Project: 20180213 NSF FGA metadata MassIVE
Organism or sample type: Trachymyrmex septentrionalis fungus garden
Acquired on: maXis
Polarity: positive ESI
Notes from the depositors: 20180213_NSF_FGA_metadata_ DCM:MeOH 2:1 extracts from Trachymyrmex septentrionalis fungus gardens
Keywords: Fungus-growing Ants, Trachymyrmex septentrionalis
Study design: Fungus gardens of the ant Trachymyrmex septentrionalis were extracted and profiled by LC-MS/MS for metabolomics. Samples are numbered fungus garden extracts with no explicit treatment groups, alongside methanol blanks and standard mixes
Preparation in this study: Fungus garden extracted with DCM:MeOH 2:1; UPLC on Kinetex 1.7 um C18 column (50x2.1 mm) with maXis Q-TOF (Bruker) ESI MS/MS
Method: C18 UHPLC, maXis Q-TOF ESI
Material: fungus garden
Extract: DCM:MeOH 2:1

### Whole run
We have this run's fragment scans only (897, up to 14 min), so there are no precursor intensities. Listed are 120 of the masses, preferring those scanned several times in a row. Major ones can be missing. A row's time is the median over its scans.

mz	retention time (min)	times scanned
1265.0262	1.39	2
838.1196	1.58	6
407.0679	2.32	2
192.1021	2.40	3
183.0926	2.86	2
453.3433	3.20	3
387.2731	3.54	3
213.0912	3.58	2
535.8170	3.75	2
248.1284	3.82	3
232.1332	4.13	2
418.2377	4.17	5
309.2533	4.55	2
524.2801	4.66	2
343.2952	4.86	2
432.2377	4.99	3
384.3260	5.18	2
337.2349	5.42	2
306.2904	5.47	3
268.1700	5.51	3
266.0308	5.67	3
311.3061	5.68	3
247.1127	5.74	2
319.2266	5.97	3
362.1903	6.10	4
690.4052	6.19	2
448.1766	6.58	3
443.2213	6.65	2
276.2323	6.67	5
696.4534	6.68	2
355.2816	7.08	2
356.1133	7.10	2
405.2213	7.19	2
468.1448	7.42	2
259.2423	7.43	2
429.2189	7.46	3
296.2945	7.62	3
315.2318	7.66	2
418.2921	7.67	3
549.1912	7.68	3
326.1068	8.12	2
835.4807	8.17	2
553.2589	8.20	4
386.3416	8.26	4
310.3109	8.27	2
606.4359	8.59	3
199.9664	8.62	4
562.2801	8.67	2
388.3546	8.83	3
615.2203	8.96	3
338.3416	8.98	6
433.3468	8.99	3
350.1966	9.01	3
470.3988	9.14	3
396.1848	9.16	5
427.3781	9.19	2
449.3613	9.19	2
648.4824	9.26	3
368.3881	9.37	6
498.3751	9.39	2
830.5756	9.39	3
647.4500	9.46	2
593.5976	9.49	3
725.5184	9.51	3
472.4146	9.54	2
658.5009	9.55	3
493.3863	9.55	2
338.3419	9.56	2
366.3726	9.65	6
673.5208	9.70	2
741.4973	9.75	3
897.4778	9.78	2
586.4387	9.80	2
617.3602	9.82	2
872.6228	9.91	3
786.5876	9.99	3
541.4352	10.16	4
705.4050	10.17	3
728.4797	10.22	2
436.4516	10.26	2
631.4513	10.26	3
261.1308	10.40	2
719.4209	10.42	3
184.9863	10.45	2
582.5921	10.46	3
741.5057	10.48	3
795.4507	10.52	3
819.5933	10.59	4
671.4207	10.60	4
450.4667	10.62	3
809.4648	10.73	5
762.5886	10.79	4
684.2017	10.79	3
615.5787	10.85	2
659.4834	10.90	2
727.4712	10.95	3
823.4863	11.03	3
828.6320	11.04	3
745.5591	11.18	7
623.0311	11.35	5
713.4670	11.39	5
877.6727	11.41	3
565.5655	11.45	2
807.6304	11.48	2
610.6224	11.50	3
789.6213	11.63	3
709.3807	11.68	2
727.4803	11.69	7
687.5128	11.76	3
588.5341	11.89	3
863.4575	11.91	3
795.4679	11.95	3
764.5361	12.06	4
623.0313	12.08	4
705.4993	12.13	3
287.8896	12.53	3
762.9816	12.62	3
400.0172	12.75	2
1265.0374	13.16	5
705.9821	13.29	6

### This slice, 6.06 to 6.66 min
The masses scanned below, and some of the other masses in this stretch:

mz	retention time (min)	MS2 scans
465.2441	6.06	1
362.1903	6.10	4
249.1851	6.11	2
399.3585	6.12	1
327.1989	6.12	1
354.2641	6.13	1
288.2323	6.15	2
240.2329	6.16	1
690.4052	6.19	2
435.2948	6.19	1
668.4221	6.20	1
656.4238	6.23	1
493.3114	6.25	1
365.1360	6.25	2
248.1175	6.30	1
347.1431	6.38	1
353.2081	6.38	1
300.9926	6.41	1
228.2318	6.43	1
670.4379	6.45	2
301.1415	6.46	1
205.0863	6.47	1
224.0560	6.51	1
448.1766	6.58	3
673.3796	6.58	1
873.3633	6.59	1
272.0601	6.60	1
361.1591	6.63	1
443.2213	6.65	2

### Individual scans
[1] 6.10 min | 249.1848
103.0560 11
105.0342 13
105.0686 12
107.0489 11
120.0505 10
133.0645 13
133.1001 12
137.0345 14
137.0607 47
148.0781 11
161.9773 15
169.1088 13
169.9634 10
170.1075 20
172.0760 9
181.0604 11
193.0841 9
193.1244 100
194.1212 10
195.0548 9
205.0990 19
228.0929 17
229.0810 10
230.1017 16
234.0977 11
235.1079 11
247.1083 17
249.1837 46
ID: Ion formula probably C16H25O2+. Some main peaks are unassigned, so the spectrum may be mixed.

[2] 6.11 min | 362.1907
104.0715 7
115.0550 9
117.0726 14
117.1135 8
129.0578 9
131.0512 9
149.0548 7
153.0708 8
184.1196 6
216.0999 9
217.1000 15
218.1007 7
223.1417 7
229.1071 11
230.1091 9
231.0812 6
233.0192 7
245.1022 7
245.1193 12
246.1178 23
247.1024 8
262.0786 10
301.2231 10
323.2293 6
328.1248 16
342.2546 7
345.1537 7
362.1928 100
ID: By mass alone: 117.1135 C4H13N4+, 115.0550 C9H7+, 104.0715 C4H10NO2+.

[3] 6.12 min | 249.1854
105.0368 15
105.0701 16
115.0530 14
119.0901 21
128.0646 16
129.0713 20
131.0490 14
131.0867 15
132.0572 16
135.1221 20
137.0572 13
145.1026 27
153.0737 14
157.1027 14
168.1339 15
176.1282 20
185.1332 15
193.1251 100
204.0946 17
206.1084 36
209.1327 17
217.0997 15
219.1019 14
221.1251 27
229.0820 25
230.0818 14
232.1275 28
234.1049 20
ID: Composition C16H25O2+; not identified further. A better scan would help confirm this. Some main peaks are unassigned, so the spectrum may be mixed.

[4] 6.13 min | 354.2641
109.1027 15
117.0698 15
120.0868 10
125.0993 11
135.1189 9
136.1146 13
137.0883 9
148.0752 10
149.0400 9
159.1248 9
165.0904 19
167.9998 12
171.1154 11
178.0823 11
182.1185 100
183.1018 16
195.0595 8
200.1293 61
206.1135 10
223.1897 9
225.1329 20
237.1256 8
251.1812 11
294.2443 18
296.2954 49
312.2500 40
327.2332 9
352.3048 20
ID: Ion C20H36NO4+, likely [M+H]+ of C20H35NO4; structure open.
Fragment ions:
  312.2500 = C18H34NO3+ loss of C2H2O
  294.2443 = C18H32NO2+ loss of C2H4O2
  200.1293 = C10H18NO3+
  183.1018 = C10H15O3+
  182.1185 = C10H16NO2+
  171.1154 = C13H15+
  165.0904 = C10H13O2+
  148.0752 = C9H10NO+
  117.0698 = C9H9+

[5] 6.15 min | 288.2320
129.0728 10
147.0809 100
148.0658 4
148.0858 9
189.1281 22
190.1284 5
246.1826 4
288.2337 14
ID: Ion formula probably C19H30NO+. A better scan would help confirm this.
Fragment ions:
  288.2337 = C19H30NO+ precursor
  246.1826 = C16H24NO+ loss of C3H6
  189.1281 = C13H17O+ loss of C6H13N
  147.0809 = C10H11O+

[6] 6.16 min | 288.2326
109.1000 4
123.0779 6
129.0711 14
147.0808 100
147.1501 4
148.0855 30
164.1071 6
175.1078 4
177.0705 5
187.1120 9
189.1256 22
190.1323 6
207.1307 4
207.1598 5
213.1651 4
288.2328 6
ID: Ion formula probably C19H30NO+.
Fragment ions:
  288.2328 = C19H30NO+ precursor
  213.1651 = C16H21+ loss of C3H9NO
  189.1256 = C13H17O+ loss of C6H13N
  187.1120 = C13H15O+
  164.1071 = C10H14NO+
  147.0808 = C10H11O+
  109.1000 = C8H13+

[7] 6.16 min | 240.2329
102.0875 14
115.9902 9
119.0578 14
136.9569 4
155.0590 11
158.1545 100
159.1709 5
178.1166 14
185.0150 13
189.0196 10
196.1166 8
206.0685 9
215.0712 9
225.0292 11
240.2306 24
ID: Ion C15H30NO+, likely [M+H]+ of C15H29NO; structure open. A better scan would help confirm this.
Fragment ions:
  240.2306 = C15H30NO+ precursor
  158.1545 = C9H20NO+ loss of C6H10

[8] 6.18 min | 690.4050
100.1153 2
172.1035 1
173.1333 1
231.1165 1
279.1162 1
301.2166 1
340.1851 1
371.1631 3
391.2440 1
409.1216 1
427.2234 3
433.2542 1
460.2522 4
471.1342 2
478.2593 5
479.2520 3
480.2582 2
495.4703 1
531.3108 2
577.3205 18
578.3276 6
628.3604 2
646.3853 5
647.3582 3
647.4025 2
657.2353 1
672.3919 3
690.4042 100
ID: Ion formula probably C33H57N5NaO9+.
Fragment ions:
  690.4042 = C33H57N5NaO9+ precursor
  672.3919 = C33H55N5NaO8+ loss of H2O
  647.4025 = C32H56N4NaO8+ loss of HNCO
  647.3582 = C31H52N4NaO9+ loss of C2H5N
  628.3604 = C32H51N3NaO8+ loss of CH6N2O
  479.2520 = C23H35N4O7+
  301.2166 = C20H29O2+
  231.1165 = C18H15+
  173.1333 = C13H17+
Possible structures for C33H57N5O9 [M+Na]+ (probability):
  Stephensiolide F, CCCCCCC=CCCCC(=O)NC1C(=O)NC(CO)C(=O)NC(CO)C(=O)NC(C(C)C)C(=O)NC(C(C)CC)C(=O)OC1C (0.20)
  not listed (0.80)

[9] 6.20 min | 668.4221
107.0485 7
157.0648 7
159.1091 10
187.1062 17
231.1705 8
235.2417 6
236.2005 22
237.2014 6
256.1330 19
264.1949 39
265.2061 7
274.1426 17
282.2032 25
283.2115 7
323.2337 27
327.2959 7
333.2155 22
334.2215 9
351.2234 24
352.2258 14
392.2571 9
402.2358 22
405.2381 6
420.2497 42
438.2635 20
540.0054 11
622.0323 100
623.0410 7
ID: Ion formula probably C33H58N5O9+.
Fragment ions:
  420.2497 = C22H34N3O5+
  405.2381 = C22H33N2O5+
  352.2258 = C23H30NO2+
  351.2234 = C14H31N4O6+
  333.2155 = C19H29N2O3+
  283.2115 = C14H27N4O2+
  282.2032 = C11H28N3O5+
  274.1426 = C16H20NO3+
  264.1949 = C16H26NO2+
  256.1330 = C16H18NO2+
  236.2005 = C15H26NO+
  235.2417 = C17H31+
  231.1705 = C11H23N2O3+
  187.1062 = C8H15N2O3+
  157.0648 = C11H9O+
  107.0485 = C7H7O+
Possible structures for C33H57N5O9 [M+H]+ (probability):
  Stephensiolide F, CCCCCCC=CCCCC(=O)NC1C(=O)NC(CO)C(=O)NC(CO)C(=O)NC(C(C)C)C(=O)NC(C(C)CC)C(=O)OC1C (0.38)
  not listed (0.62)

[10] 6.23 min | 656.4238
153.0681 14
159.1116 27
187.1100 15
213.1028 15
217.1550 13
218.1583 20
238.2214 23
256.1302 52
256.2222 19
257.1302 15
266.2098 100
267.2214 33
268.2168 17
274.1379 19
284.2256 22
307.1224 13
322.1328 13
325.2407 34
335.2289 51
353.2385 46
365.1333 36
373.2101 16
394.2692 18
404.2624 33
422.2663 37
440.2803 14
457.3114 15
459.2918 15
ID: Ion formula probably C32H58N5O9+.
Fragment ions:
  459.2918 = C24H43O8+
  422.2663 = C22H36N3O5+
  394.2692 = C21H36N3O4+
  373.2101 = C16H29N4O6+
  353.2385 = C14H33N4O6+
  335.2289 = C14H31N4O5+
  325.2407 = C20H29N4+
  274.1379 = C11H20N3O5+
  266.2098 = C16H28NO2+
  257.1302 = C20H17+
  217.1550 = C10H21N2O3+
  213.1028 = C13H13N2O+
  159.1116 = C7H15N2O2+
Possible structures for C32H57N5O9 [M+H]+ (probability):
  Stephensiolide G, CCCCCCCCCCCC(=O)NC1C(=O)NC(CO)C(=O)NC(CO)C(=O)NC(C(C)C)C(=O)NC(C(C)C)C(=O)OC1C (0.38)
  not listed (0.62)

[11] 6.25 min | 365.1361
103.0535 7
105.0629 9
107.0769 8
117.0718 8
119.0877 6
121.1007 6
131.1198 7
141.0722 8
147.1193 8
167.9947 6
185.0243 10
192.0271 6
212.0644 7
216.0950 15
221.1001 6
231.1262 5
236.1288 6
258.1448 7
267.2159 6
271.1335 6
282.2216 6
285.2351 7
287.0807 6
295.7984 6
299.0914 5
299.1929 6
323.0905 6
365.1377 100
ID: Composition C20H22NaO5+; not identified further. Another ion of the same compound would help confirm this.

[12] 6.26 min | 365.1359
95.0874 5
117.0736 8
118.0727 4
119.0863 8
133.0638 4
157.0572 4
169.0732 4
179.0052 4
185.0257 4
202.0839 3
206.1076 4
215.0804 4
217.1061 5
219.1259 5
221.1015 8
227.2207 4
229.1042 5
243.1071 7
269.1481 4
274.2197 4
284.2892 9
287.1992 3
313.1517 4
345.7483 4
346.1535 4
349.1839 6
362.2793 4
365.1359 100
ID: Ion formula probably C20H22NaO5+. Another ion of the same compound would help confirm this.

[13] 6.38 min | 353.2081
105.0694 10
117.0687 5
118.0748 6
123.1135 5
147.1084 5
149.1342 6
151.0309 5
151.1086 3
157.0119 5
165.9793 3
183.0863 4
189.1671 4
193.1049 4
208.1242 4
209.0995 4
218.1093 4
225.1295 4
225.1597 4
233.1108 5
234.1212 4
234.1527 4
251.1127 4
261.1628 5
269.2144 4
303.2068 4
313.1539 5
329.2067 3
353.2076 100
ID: By mass alone: 105.0694 C8H9+.

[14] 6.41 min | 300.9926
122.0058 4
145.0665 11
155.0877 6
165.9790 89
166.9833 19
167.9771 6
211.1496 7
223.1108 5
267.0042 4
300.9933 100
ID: Ion C14H9N2S3+, likely [M+H]+ of C14H8N2S3; structure open.
Fragment ions:
  300.9933 = C14H9N2S3+ precursor
  165.9790 = C7H4NS2+
  122.0058 = C6H4NS+

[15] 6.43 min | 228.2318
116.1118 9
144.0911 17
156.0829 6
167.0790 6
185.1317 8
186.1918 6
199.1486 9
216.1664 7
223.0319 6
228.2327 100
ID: Ion formula probably C14H30NO+. A better scan would help confirm this.

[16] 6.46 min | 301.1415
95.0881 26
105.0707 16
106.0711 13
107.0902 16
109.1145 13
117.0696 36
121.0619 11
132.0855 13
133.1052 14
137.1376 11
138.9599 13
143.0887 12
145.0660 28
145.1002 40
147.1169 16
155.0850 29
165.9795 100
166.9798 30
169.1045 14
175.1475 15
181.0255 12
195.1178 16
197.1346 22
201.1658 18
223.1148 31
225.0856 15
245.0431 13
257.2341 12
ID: Ion formula probably C16H22NaO4+. Another ion of the same compound would help confirm this. Some main peaks are unassigned, so the spectrum may be mixed.

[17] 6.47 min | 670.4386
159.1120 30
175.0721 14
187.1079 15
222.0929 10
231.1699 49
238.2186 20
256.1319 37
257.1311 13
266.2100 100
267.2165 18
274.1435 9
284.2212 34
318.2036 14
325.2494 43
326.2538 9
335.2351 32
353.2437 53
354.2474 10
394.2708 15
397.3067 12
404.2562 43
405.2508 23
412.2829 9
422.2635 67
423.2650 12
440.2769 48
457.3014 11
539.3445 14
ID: Tentatively Stephensiolide I, CCCCCCCCCCCC(=O)NC1C(=O)NC(CO)C(=O)NC(CO)C(=O)NC(C(C)C)C(=O)NC(C(C)CC)C(=O)OC1C or a related isomer (C33H59N5O9, [M+H]+). Class: Peptidomimetics.
Fragment ions:
  457.3014 = C22H41N4O6+
  440.2769 = C22H38N3O6+
  412.2829 = C21H38N3O5+
  404.2562 = C22H34N3O4+
  394.2708 = C21H36N3O4+
  335.2351 = C24H31O+
  284.2212 = C16H30NO3+
  274.1435 = C16H20NO3+
  267.2165 = C14H27N4O+
  266.2100 = C16H28NO2+
  257.1311 = C20H17+
  256.1319 = C16H18NO2+
  231.1699 = C11H23N2O3+
  187.1079 = C8H15N2O3+
  175.0721 = C6H11N2O4+
  159.1120 = C7H15N2O2+
Possible structures for C33H59N5O9 [M+H]+ (probability):
  Stephensiolide I, CCCCCCCCCCCC(=O)NC1C(=O)NC(CO)C(=O)NC(CO)C(=O)NC(C(C)C)C(=O)NC(C(C)CC)C(=O)OC1C (0.27)
  not listed (0.73)

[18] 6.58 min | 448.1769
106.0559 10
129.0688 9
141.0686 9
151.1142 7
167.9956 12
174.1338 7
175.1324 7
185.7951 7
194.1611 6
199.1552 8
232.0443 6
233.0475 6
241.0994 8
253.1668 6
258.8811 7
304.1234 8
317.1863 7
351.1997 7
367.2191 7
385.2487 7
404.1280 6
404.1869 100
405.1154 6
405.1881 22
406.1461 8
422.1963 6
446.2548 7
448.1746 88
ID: Tentative formulas, best first: C26H27ClN3O2+, score 0.15. Mass differences fit CO2 to 404.1869.

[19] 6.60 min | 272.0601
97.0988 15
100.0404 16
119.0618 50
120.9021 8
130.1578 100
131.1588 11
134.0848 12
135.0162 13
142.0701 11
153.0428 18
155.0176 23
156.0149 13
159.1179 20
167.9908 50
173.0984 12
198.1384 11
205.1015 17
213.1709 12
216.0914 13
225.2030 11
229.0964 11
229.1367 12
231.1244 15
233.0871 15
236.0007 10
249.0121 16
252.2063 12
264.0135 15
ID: By mass alone: 100.0404 C4H6NO2+.

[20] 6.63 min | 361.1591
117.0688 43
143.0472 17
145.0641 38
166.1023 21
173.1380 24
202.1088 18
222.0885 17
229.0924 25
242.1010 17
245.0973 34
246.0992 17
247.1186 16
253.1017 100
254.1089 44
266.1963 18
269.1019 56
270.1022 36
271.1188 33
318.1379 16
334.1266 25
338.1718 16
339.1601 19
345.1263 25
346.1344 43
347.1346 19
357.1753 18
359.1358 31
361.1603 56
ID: By mass alone: 173.1380 C7H17N4O+.

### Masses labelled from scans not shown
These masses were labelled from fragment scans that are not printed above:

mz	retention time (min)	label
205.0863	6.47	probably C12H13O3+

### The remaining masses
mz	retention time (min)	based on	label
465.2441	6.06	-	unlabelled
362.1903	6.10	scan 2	unlabelled
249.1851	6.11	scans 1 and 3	tentatively C16H25O2+ (the spectrum may be mixed)
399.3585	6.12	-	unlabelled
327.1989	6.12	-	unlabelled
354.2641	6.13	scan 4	probably C20H35NO4 [M+H]+
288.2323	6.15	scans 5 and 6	tentatively C19H30NO+
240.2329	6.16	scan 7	probably C15H29NO [M+H]+
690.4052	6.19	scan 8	tentatively C33H57N5NaO9+
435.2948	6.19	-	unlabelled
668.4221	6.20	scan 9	tentatively C33H58N5O9+
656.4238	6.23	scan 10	tentatively C32H58N5O9+
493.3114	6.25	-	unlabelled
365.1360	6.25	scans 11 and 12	probably C20H22NaO5+
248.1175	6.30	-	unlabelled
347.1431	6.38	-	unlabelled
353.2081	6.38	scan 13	unlabelled
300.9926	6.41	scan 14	probably C14H8N2S3 [M+H]+
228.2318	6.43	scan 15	tentatively C14H30NO+
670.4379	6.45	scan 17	tentatively Stephensiolide I or an isomer, C33H59N5O9 [M+H]+
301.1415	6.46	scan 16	tentatively C16H22NaO4+ (the spectrum may be mixed)
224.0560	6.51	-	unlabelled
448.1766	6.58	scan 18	unlabelled
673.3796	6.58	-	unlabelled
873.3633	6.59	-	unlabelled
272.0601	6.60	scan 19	unlabelled
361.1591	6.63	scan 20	unlabelled
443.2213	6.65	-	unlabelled